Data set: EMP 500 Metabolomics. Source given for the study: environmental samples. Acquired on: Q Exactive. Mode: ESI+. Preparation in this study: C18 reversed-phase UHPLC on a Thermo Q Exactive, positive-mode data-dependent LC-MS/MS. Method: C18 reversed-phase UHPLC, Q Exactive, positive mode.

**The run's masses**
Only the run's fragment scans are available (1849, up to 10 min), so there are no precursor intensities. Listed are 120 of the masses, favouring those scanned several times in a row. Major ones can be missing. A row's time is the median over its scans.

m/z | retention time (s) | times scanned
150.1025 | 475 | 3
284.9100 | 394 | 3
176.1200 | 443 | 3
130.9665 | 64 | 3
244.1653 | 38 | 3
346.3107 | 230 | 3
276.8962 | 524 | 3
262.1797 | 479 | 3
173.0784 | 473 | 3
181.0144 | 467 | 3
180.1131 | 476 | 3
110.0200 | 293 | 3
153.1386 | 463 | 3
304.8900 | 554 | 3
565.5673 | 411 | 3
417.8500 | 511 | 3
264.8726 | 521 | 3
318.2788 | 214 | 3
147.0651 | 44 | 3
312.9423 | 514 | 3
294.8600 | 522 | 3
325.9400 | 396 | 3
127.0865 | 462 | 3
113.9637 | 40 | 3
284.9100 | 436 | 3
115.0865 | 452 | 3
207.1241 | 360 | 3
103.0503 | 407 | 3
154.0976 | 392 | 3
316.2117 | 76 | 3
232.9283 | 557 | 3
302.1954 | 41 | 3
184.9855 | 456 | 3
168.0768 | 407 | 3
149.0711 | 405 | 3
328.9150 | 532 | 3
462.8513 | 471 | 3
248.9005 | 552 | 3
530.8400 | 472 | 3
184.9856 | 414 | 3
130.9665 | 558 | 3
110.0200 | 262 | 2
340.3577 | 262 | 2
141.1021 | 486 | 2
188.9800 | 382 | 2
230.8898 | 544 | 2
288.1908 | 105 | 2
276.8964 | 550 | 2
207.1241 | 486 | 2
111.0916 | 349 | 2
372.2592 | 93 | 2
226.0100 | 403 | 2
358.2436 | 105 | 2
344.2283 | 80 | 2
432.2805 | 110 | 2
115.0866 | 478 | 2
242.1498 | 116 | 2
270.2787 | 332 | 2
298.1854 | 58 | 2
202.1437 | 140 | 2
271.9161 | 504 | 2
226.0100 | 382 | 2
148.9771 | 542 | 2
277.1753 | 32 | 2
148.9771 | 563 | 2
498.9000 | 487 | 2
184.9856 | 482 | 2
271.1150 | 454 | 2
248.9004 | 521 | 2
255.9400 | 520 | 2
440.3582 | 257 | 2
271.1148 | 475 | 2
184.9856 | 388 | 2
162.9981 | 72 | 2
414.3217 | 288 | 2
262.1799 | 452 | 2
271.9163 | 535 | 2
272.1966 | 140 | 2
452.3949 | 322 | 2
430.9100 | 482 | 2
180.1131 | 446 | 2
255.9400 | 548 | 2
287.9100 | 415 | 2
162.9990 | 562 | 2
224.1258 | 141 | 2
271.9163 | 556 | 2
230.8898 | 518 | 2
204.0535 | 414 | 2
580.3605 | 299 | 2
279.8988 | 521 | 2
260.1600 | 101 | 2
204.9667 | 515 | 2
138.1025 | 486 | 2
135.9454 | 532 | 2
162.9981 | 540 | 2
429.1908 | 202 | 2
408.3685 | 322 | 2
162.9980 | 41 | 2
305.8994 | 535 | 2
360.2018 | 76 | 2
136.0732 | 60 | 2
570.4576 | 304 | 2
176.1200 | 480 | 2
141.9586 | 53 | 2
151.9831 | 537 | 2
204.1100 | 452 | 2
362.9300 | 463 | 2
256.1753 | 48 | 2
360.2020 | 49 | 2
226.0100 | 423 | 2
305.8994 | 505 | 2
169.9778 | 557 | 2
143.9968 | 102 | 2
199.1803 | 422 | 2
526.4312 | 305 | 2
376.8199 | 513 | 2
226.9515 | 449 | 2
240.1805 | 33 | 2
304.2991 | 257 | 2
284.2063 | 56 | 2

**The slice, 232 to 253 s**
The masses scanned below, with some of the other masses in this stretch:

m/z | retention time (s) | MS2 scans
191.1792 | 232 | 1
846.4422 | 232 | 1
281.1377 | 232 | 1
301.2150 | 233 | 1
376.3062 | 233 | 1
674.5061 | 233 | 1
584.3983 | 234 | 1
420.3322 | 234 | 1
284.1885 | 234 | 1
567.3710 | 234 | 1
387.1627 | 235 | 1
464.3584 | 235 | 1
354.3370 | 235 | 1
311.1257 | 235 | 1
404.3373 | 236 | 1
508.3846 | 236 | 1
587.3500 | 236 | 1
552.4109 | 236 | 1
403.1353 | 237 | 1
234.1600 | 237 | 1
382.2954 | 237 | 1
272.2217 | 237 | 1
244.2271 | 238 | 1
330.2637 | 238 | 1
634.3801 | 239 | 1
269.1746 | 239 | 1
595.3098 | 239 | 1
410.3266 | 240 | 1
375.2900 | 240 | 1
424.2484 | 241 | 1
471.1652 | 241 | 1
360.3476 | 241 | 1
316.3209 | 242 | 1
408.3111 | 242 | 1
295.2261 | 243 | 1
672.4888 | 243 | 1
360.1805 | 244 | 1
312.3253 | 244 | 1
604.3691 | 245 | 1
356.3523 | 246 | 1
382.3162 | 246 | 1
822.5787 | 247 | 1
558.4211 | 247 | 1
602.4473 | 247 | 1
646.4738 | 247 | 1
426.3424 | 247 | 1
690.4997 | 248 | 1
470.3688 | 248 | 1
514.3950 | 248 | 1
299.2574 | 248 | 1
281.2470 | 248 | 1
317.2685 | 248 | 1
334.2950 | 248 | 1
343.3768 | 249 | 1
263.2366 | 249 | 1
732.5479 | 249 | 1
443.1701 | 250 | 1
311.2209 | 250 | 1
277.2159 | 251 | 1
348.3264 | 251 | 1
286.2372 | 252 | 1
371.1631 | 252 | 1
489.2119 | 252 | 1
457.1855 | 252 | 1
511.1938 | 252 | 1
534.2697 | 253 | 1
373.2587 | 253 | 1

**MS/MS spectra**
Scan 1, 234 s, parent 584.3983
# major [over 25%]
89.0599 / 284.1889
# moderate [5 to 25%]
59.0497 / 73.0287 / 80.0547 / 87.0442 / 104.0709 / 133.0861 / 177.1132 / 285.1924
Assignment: Fragments with one fitting formula: 133.0861 C6H13O3+, 104.0709 C4H10NO2+, 89.0599 C4H9O2+, 87.0442 C4H7O2+, 73.0287 C3H5O2+, 59.0497 C3H7O+. Commonly read as 133.0861 (polyethylene glycol unit), 89.0599 (polyethylene glycol unit), though other structures fit. Formula: undetermined. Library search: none.

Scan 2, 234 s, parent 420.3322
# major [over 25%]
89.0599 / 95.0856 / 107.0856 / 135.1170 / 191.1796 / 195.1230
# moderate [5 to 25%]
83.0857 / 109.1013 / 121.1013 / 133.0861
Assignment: Likely formula C22H42O6 ([M+NH4]+, ion C22H46NO6+).
Annotated peaks: 83.0857 C6H11+ | 95.0856 C7H11+ | 107.0856 C8H11+ | 109.1013 C8H13+ | 121.1013 C9H13+ | 135.1170 C10H15+ | 191.1796 C14H23+ | 195.1230 C8H19O5+

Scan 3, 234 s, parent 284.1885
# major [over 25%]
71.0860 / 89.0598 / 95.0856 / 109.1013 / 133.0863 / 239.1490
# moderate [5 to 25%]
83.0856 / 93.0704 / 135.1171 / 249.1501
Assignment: Fragments with one fitting formula: 135.1171 C10H15+, 109.1013 C8H13+, 95.0856 C7H11+, 93.0704 C7H9+, 83.0856 C6H11+, 71.0860 C5H11+. Formula: undetermined. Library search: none.

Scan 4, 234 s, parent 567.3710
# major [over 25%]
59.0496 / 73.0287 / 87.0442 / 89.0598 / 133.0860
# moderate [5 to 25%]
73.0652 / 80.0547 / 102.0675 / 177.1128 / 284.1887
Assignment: Fragments with one fitting formula: 133.0860 C6H13O3+, 89.0598 C4H9O2+, 87.0442 C4H7O2+, 73.0652 C4H9O+, 73.0287 C3H5O2+, 59.0496 C3H7O+. Commonly read as 133.0860 (polyethylene glycol unit), 89.0598 (polyethylene glycol unit), though other structures fit. Formula: undetermined. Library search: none.

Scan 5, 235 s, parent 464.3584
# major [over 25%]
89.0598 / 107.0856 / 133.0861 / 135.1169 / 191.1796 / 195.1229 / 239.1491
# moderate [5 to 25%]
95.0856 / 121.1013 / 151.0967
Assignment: Tentative composition C24H50NO7+. Another ion of the same compound would help confirm this.
Annotated peaks: 95.0856 C7H11+ | 107.0856 C8H11+ | 121.1013 C9H13+ | 135.1169 C10H15+ | 151.0967 C6H15O4+ | 191.1796 C14H23+ | 195.1229 C8H19O5+ | 239.1491 C10H23O6+

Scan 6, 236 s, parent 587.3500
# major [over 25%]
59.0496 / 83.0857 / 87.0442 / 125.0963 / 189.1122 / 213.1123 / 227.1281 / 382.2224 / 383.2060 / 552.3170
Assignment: Fragments with one fitting formula: 125.0963 C8H13O+, 87.0442 C4H7O2+, 83.0857 C6H11+, 59.0496 C3H7O+. Formula: undetermined. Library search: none.

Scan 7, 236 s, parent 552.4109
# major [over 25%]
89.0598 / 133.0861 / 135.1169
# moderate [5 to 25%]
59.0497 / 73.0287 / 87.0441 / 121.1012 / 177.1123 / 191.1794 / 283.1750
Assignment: Tentative composition C28H58NO9+.
Annotated peaks: 59.0497 C3H7O+ | 73.0287 C3H5O2+ | 87.0441 C4H7O2+ | 89.0598 C4H9O2+ | 121.1012 C9H13+ | 133.0861 C6H13O3+ | 135.1169 C10H15+ | 177.1123 C8H17O4+ | 191.1794 C14H23+ | 283.1750 C12H27O7+

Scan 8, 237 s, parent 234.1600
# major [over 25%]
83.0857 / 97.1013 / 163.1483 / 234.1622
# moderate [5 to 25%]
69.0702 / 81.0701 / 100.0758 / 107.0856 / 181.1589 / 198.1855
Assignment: Fragments with one fitting formula: 163.1483 C12H19+, 107.0856 C8H11+, 100.0758 C5H10NO+, 97.1013 C7H13+, 83.0857 C6H11+, 81.0701 C6H9+, 69.0702 C5H9+. Formula candidates: C13H20N3O+, score 0.42. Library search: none.

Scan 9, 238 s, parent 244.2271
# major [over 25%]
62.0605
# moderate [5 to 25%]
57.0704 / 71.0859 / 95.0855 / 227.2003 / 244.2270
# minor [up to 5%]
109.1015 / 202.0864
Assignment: Level 2: N-lauroylethanolamine | C14H29NO2 | [M+H]+ | N(CCO)C(=O)CCCCCCCCCCC Lipid shorthand: NAE 12:0. The spectrum does not place double bonds or branches.
Annotated peaks: 57.0704 C4H9+ loss of C10H21NO2 | 62.0605 C2H8NO+ loss of C12H22O | 71.0859 C5H11+ loss of C9H19NO2 | 95.0855 C7H11+ | 109.1015 C8H13+ | 227.2003 C14H27O2+ loss of NH3 | 244.2270 C14H30NO2+ (precursor)

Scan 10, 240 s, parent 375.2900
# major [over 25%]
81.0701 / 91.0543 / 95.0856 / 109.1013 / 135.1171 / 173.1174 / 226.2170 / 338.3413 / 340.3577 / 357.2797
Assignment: Composition C24H39O3+; not identified further.
Annotated peaks: 81.0701 C6H9+ | 91.0543 C7H7+ | 95.0856 C7H11+ | 109.1013 C8H13+ | 135.1171 C10H15+ | 173.1174 C9H17O3+ | 357.2797 C24H37O2+ loss of H2O

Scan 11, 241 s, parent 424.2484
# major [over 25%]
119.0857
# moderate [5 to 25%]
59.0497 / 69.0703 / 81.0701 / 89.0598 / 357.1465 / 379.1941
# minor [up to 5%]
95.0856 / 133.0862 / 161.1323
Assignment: Tentative composition C26H34NO4+. Another ion of the same compound would help confirm this.
Annotated peaks: 59.0497 C3H7O+ | 69.0703 C5H9+ | 81.0701 C6H9+ | 95.0856 C7H11+ | 119.0857 C9H11+ | 161.1323 C12H17+

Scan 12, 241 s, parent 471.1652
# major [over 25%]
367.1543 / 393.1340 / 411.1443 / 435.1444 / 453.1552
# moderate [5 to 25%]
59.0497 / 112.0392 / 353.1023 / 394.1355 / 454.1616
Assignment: [M+H]+ of C25H26O9; a weak lead is Oxolobaric acid, CCCCCc1c2c(cc(O)c1C(=O)O)OC(=O)c1c(cc(OC)cc1C(=O)CCC(C)=O)O2 or something close to it.
Annotated peaks: 59.0497 C3H7O+ | 353.1023 C20H17O6+ loss of C5H10O3 | 367.1543 C22H23O5+ loss of C3H4O4 | 393.1340 C23H21O6+ loss of C2H6O3 | 411.1443 C23H23O7+ loss of C2H4O2 | 435.1444 C25H23O7+ loss of 2 H2O | 453.1552 C25H25O8+ loss of H2O | 454.1616 C25H26O8+•

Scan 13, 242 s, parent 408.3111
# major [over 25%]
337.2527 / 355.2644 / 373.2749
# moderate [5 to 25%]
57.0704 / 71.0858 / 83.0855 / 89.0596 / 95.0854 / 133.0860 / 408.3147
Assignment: Likely formula C24H38O4 ([M+NH4]+, ion C24H42NO4+).
Annotated peaks: 57.0704 C4H9+ | 71.0858 C5H11+ | 83.0855 C6H11+ | 95.0854 C7H11+ | 337.2527 C24H33O+ | 355.2644 C24H35O2+ loss of 2 H2O + NH3 | 373.2749 C24H37O3+ loss of H2O + NH3 | 408.3147 C24H42NO4+ (precursor)
Possible structures for C24H38O4 [M+NH4]+ (probability): 9-[2-(8-carboxyoctyl)phenyl]nonanoic acid, O=C(O)CCCCCCCCc1ccccc1CCCCCCCCC(=O)O: 8% | Apocholic acid, CC(CCC(=O)O)C1CCC2=C3CCC4CC(O)CCC4(C)C3CC(O)C21C: 5% | 7alpha-hydroxy-3-oxo-5beta-cholan-24-oate, CC(CCC(=O)O)C1CCC2C3C(O)CC4CC(=O)CCC4(C)C3CCC12C: 4% | not listed: 83%

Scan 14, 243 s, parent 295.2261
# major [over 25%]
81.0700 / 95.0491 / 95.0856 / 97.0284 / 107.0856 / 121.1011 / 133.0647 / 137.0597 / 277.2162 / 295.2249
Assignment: [M+H]+ of C18H30O3. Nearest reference: FA 18:3;O; the fit is partial.
Annotated peaks: 81.0700 C6H9+ | 95.0491 C6H7O+ | 95.0856 C7H11+ | 107.0856 C8H11+ loss of C10H20O3 | 121.1011 C9H13+ loss of C9H18O3 | 277.2162 C18H29O2+ loss of H2O | 295.2249 C18H31O3+ (precursor)

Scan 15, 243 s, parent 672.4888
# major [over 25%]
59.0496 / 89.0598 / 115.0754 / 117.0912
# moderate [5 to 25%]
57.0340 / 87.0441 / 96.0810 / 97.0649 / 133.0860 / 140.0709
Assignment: Likely formula C33H66O12 ([M+NH4]+, ion C33H70NO12+).
Annotated peaks: 57.0340 C3H5O+ | 59.0496 C3H7O+ | 87.0441 C4H7O2+ | 89.0598 C4H9O2+ | 97.0649 C6H9O+ | 115.0754 C6H11O2+ | 117.0912 C6H13O2+ | 133.0860 C6H13O3+
Possible structures (probability): CC(O)COC(C)COC(C)COC(C)COC(C)COC(C)COC(C)COC(C)COC(C)COC(C)COCC1CO1 as [M+NH4]+ (in silico): 11% | CC(O)COC(C)COC(C)COCCN(CCOCC(C)OCC(C)OCC(C)O)CCOC(C)COC(C)COC(C)CO as [M+H]+: 4% | not listed: 85%

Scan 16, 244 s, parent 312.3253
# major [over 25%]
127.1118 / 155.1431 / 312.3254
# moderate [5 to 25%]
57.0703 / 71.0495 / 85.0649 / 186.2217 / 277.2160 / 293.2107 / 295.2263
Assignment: Composition C20H42NO+; not identified further.
Annotated peaks: 57.0703 C4H9+ | 71.0495 C4H7O+ | 85.0649 C5H9O+ | 127.1118 C8H15O+ loss of C12H27N | 155.1431 C10H19O+ loss of C10H23N | 186.2217 C12H28N+ loss of C8H14O | 312.3254 C20H42NO+ (precursor)

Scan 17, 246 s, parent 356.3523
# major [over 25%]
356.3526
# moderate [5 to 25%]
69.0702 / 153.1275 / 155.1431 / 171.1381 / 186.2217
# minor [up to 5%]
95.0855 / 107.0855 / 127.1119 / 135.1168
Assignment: Formula candidates: C22H46NO2+, score 0.89. Top candidate: [M+H]+ of C22H45NO2. Under C22H46NO2+: fragment formulas: 186.2217 C12H28N+, 171.1381 C10H19O2+, 155.1431 C10H19O+, 153.1275 C10H17O+, 135.1168 C10H15+, 127.1119 C8H15O+, 107.0855 C8H11+, 95.0855 C7H11+, 69.0702 C5H9+. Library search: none.

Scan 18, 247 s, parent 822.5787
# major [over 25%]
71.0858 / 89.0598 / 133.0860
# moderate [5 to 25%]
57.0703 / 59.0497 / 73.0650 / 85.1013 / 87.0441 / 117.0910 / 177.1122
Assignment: Likely formula C39H80O16 ([M+NH4]+, ion C39H84NO16+).
Annotated peaks: 57.0703 C4H9+ | 59.0497 C3H7O+ | 71.0858 C5H11+ | 73.0650 C4H9O+ | 85.1013 C6H13+ | 87.0441 C4H7O2+ | 89.0598 C4H9O2+ | 117.0910 C6H13O2+ | 133.0860 C6H13O3+ | 177.1122 C8H17O4+
Possible structures for C39H80O16 [M+NH4]+ (probability): CCCCCCCCCOCCOCCOCCOCCOCCOCCOCCOCCOCCOCCOCCOCCOCCOCCOCCO: 34% | CCCCCCC(C)COCCOCCOCCOCCOCCOCCOCCOCCOCCOCCOCCOCCOCCOCCOCCO (in silico): 3% | not listed: 63%

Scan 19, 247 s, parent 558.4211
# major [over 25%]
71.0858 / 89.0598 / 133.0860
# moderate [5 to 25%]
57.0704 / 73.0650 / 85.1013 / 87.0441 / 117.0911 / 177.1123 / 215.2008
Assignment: [M+NH4]+ of C27H56O10; best candidate, uncertain: CCCCCCCCCOCCOCCOCCOCCOCCOCCOCCOCCOCCO. Likely class: Organooxygen compounds.
Annotated peaks: 57.0704 C4H9+ | 71.0858 C5H11+ | 73.0650 C4H9O+ | 85.1013 C6H13+ | 87.0441 C4H7O2+ | 89.0598 C4H9O2+ | 117.0911 C6H13O2+ | 133.0860 C6H13O3+ | 177.1123 C8H17O4+ | 215.2008 C13H27O2+
Possible structures for C27H56O10 [M+NH4]+ (probability): CCCCCCCCCOCCOCCOCCOCCOCCOCCOCCOCCOCCO: 54% | not listed: 46%

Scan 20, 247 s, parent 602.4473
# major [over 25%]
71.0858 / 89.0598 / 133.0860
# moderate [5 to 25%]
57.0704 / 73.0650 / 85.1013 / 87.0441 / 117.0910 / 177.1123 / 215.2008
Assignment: [M+NH4]+ of C29H60O11; best candidate, uncertain: CCCCCCCCCOCCOCCOCCOCCOCCOCCOCCOCCOCCOCCO.
Annotated peaks: 57.0704 C4H9+ | 71.0858 C5H11+ | 73.0650 C4H9O+ | 85.1013 C6H13+ | 87.0441 C4H7O2+ | 89.0598 C4H9O2+ | 117.0910 C6H13O2+ | 133.0860 C6H13O3+ | 177.1123 C8H17O4+ | 215.2008 C13H27O2+
Possible structures for C29H60O11 [M+NH4]+ (probability): CCCCCCCCCOCCOCCOCCOCCOCCOCCOCCOCCOCCOCCO: 60% | not listed: 40%

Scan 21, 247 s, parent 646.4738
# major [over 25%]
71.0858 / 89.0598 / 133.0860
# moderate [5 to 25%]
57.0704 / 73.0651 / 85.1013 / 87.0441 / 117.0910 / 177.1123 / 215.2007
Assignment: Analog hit: Polidocanol | CCCCCCCCCCCCOCCOCCOCCOCCOCCOCCOCCOCCOCCO | [M+NH4]+ | delta +46.0055 | +CH2O2. (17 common, 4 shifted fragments) That gives C31H64O12 ([M+NH4]+). Treat the relationship as a lead only.
Annotated peaks: 57.0704 C4H9+ | 71.0858 C5H11+ | 73.0651 C4H9O+ | 85.1013 C6H13+ | 87.0441 C4H7O2+ | 89.0598 C4H9O2+ | 117.0910 C6H13O2+ | 133.0860 C6H13O3+ | 177.1123 C8H17O4+ | 215.2007 C13H27O2+

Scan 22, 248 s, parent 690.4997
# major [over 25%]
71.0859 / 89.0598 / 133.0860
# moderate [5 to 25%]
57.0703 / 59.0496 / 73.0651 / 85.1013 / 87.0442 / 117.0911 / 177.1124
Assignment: [M+NH4]+ of C33H68O13; best candidate, uncertain: CCCCCCCCCOCCOCCOCCOCCOCCOCCOCCOCCOCCOCCOCCOCCO.
Annotated peaks: 57.0703 C4H9+ | 59.0496 C3H7O+ | 71.0859 C5H11+ | 73.0651 C4H9O+ | 85.1013 C6H13+ | 87.0442 C4H7O2+ | 89.0598 C4H9O2+ | 117.0911 C6H13O2+ | 133.0860 C6H13O3+ | 177.1124 C8H17O4+
Possible structures for C33H68O13 [M+NH4]+ (probability): CCCCCCCCCOCCOCCOCCOCCOCCOCCOCCOCCOCCOCCOCCOCCO: 53% | not listed: 47%

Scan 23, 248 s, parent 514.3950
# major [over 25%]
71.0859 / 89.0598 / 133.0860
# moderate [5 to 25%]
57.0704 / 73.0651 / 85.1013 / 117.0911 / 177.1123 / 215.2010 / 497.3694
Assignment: Likely formula C25H52O9 ([M+NH4]+, ion C25H56NO9+).
Annotated peaks: 57.0704 C4H9+ | 71.0859 C5H11+ | 73.0651 C4H9O+ | 85.1013 C6H13+ | 89.0598 C4H9O2+ | 117.0911 C6H13O2+ | 133.0860 C6H13O3+ | 177.1123 C8H17O4+ | 215.2010 C13H27O2+ | 497.3694 C25H53O9+ loss of NH3
Possible structures for C25H52O9 [M+NH4]+ (probability): CCCCCCCCCOCCOCCOCCOCCOCCOCCOCCOCCO: 46% | CC(C)CCCCCCOCCOCCOCCOCCOCCOCCOCCOCCO (in silico): 3% | not listed: 51%

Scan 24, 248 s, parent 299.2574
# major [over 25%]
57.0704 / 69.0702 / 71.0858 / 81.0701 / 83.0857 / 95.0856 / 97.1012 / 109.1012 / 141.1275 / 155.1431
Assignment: Composition C18H35O3+; not identified further.
Annotated peaks: 57.0704 C4H9+ | 69.0702 C5H9+ | 71.0858 C5H11+ | 81.0701 C6H9+ | 83.0857 C6H11+ | 95.0856 C7H11+ | 97.1012 C7H13+ | 109.1012 C8H13+ loss of C10H22O3 | 141.1275 C9H17O+ loss of C9H18O2 | 155.1431 C10H19O+ loss of C8H16O2

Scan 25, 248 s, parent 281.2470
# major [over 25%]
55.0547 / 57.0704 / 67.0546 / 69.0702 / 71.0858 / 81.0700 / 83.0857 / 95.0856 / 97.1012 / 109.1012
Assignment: Composition C18H33O2+; not identified further. Likely class: Fatty Acyls.
Annotated peaks: 55.0547 C4H7+ | 57.0704 C4H9+ | 67.0546 C5H7+ | 69.0702 C5H9+ | 71.0858 C5H11+ | 81.0700 C6H9+ | 83.0857 C6H11+ loss of C12H22O2 | 95.0856 C7H11+ loss of C11H22O2 | 97.1012 C7H13+ loss of C11H20O2 | 109.1012 C8H13+ loss of C10H20O2

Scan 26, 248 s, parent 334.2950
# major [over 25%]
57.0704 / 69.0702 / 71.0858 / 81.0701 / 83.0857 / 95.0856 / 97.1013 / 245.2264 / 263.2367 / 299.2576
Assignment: Tentative: 9,10-Dihydroxystearic acid (C18H36O4, [M+NH4]+), CCCCCCCCC(O)C(O)CCCCCCCC(=O)O, or a close isomer. Chain isomers are possible.
Annotated peaks: 57.0704 C4H9+ | 69.0702 C5H9+ | 71.0858 C5H11+ | 81.0701 C6H9+ | 83.0857 C6H11+ | 95.0856 C7H11+ | 97.1013 C7H13+ | 245.2264 C18H29+ | 263.2367 C18H31O+ | 299.2576 C18H35O3+ loss of H2O + NH3

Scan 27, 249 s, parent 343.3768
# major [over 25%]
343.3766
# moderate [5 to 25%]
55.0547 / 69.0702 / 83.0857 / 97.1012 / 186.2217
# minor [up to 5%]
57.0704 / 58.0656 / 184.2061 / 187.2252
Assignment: Fragments with one fitting formula: 97.1012 C7H13+, 83.0857 C6H11+, 69.0702 C5H9+, 58.0656 C3H8N+, 57.0704 C4H9+, 55.0547 C4H7+. Formula: undetermined. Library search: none.

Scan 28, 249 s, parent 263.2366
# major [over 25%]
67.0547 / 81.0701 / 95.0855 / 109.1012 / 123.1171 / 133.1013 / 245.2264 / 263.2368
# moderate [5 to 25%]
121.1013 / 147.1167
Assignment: Composition C18H31O+; not identified further.
Annotated peaks: 67.0547 C5H7+ loss of C13H24O | 81.0701 C6H9+ loss of C12H22O | 95.0855 C7H11+ loss of C11H20O | 109.1012 C8H13+ loss of C10H18O | 121.1013 C9H13+ loss of C9H18O | 123.1171 C9H15+ loss of C9H16O | 133.1013 C10H13+ loss of C8H18O | 147.1167 C11H15+ loss of C7H16O | 245.2264 C18H29+ loss of H2O | 263.2368 C18H31O+ (precursor)

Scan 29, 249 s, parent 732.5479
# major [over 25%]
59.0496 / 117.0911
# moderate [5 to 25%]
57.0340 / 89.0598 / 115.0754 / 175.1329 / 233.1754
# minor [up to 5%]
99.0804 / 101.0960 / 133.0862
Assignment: [M+NH4]+ of C36H74O13: PPG (12), CC(O)COC(C)COC(C)COC(C)COC(C)COC(C)COC(C)COC(C)COC(C)COC(C)COC(C)COC(C)CO.
Annotated peaks: 57.0340 C3H5O+ | 59.0496 C3H7O+ | 89.0598 C4H9O2+ from *COC(C)CO | 115.0754 C6H11O2+ | 117.0911 C6H13O2+ | 175.1329 C9H19O3+ | 233.1754 C12H25O4+
Possible structures for C36H74O13 [M+NH4]+ (probability): PPG (12), CC(O)COC(C)COC(C)COC(C)COC(C)COC(C)COC(C)COC(C)COC(C)COC(C)COC(C)COC(C)CO: 95% | not listed: 5%

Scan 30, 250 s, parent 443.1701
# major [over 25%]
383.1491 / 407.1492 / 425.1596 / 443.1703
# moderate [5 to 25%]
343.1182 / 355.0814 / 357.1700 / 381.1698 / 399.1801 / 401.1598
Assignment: Composition C24H27O8+; not identified further.
Annotated peaks: 343.1182 C19H19O6+ loss of C5H8O2 | 355.0814 C19H15O7+ loss of C5H12O | 357.1700 C21H25O5+ loss of C3H2O3 | 381.1698 C23H25O5+ loss of CH2O3 | 383.1491 C22H23O6+ loss of C2H4O2 | 399.1801 C23H27O6+ loss of CO2 | 401.1598 C22H25O7+ loss of C2H2O | 407.1492 C24H23O6+ loss of 2 H2O | 425.1596 C24H25O7+ loss of H2O | 443.1703 C24H27O8+ (precursor)

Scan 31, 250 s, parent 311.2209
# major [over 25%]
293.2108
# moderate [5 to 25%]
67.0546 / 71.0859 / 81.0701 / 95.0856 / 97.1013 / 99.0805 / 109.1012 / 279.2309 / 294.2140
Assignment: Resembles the [M+H-H2O]+ spectrum of FA 18:1;O2 (m/z 297.2424); the precursor differs by +O -H2. (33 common, 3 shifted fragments) Ion formula C18H31O4+. Most simply CH2 oxidized to a carbonyl, position undetermined. The link is tentative.
Annotated peaks: 67.0546 C5H7+ | 71.0859 C5H11+ | 81.0701 C6H9+ | 95.0856 C7H11+ | 97.1013 C7H13+ | 99.0805 C6H11O+ | 109.1012 C8H13+ | 293.2108 C18H29O3+ loss of H2O

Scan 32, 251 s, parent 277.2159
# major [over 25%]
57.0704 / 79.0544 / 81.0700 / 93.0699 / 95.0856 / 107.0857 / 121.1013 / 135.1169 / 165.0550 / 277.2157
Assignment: Composition C18H29O2+; not identified further. Possibly formed in the source.
Annotated peaks: 57.0704 C4H9+ | 79.0544 C6H7+ loss of C12H22O2 | 81.0700 C6H9+ loss of C12H20O2 | 93.0699 C7H9+ loss of C11H20O2 | 95.0856 C7H11+ loss of C11H18O2 | 107.0857 C8H11+ loss of C10H18O2 | 121.1013 C9H13+ loss of C9H16O2 | 135.1169 C10H15+ loss of C8H14O2 | 277.2157 C18H29O2+ (precursor)

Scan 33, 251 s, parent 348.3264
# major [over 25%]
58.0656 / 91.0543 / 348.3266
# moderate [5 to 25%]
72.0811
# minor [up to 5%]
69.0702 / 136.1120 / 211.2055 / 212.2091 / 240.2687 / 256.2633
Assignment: Composition C23H42NO+; not identified further. Likely class: Benzene and substituted derivatives.
Annotated peaks: 58.0656 C3H8N+ | 72.0811 C4H10N+ | 91.0543 C7H7+ | 240.2687 C16H34N+ loss of C7H8O | 256.2633 C16H34NO+ loss of C7H8 | 348.3266 C23H42NO+ (precursor)

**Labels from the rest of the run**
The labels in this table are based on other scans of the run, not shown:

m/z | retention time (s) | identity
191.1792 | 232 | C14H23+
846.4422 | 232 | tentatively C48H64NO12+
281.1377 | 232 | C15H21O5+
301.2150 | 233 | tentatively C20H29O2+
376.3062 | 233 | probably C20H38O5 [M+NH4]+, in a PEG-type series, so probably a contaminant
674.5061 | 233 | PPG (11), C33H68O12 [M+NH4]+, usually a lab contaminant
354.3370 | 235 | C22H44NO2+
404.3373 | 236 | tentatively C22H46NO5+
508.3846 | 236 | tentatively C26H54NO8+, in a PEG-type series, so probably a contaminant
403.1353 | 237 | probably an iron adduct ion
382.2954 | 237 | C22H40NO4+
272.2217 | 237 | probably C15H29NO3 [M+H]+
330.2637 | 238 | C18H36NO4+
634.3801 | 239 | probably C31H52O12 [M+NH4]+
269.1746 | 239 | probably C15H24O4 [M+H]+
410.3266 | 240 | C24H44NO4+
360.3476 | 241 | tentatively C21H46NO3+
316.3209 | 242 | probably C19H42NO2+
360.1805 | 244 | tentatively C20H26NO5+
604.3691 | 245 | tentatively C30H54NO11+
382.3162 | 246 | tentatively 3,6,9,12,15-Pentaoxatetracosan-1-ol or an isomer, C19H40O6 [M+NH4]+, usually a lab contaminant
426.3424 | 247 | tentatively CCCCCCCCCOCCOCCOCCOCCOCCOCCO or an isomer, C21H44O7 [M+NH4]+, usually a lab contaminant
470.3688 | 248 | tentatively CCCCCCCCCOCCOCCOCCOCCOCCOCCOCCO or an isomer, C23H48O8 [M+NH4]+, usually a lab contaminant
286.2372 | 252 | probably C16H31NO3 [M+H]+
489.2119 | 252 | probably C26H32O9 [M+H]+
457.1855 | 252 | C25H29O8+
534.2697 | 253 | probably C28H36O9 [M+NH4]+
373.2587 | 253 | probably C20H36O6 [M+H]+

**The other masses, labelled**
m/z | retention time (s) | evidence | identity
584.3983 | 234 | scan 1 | unknown
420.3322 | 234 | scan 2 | probably C22H42O6 [M+NH4]+, in a PEG-type series, so probably a contaminant
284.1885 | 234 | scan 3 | unknown
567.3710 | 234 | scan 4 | unknown
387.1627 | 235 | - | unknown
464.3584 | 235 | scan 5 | tentatively C24H50NO7+, in a PEG-type series, so probably a contaminant
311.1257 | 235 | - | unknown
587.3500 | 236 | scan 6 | unknown
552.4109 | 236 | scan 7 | tentatively C28H58NO9+, in a PEG-type series, so probably a contaminant
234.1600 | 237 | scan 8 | unknown
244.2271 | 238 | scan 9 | putatively N-lauroylethanolamine or an isomer, C14H29NO2 [M+H]+, though it lies in a PEG-type series
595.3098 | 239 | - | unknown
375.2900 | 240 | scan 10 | C24H39O3+
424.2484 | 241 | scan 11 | tentatively C26H34NO4+
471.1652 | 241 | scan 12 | tentatively Oxolobaric acid or an isomer, C25H26O9 [M+H]+
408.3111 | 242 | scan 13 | probably C24H38O4 [M+NH4]+
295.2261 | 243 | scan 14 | tentatively FA 18:3;O or an isomer, C18H30O3 [M+H]+
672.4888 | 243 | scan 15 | probably C33H66O12 [M+NH4]+
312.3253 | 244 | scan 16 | C20H42NO+
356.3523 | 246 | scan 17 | unknown
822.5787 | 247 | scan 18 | probably C39H80O16 [M+NH4]+
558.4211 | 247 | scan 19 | tentatively CCCCCCCCCOCCOCCOCCOCCOCCOCCOCCOCCOCCO, C27H56O10 [M+NH4]+, usually a lab contaminant
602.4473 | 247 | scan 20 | tentatively CCCCCCCCCOCCOCCOCCOCCOCCOCCOCCOCCOCCOCCO, C29H60O11 [M+NH4]+, usually a lab contaminant
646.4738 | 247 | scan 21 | probably C31H64O12 [M+NH4]+, in a PEG-type series, so probably a contaminant
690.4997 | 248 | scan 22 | tentatively CCCCCCCCCOCCOCCOCCOCCOCCOCCOCCOCCOCCOCCOCCOCCO, C33H68O13 [M+NH4]+, usually a lab contaminant
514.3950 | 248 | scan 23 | probably C25H52O9 [M+NH4]+, in a PEG-type series, so probably a contaminant
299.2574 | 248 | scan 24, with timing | probably [M+H-H2O]+ of the molecule that gives 334.2950 (tentatively 9,10-Dihydroxystearic acid or an isomer)
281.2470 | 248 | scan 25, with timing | probably [M+H-2H2O]+ of the molecule that gives 334.2950 (tentatively 9,10-Dihydroxystearic acid or an isomer)
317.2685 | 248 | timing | probably [M+H]+ of the molecule that gives 334.2950 (tentatively 9,10-Dihydroxystearic acid or an isomer)
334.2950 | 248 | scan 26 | tentatively 9,10-Dihydroxystearic acid or an isomer, C18H36O4 [M+NH4]+
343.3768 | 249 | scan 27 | unknown
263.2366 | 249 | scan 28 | C18H31O+
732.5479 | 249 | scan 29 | PPG (12), C36H74O13 [M+NH4]+, usually a lab contaminant
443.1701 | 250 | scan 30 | C24H27O8+
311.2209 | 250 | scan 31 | C18H31O4+
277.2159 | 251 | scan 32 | C18H29O2+
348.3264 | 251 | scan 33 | C23H42NO+
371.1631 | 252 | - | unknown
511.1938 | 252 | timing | probably [M+Na]+ of the molecule that gives 489.2119 (C26H32O9)

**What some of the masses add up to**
- At 248 s, 4 masses probably come from one molecule, tentatively 9,10-Dihydroxystearic acid or an isomer (C18H36O4): 334.2950 [M+NH4]+, 317.2685 [M+H]+, 299.2574 [M+H-H2O]+ and 281.2470 [M+H-2H2O]+.
- At 252 s, 2 masses probably come from one molecule, C26H32O9: 489.2119 [M+H]+ and 511.1938 [M+Na]+.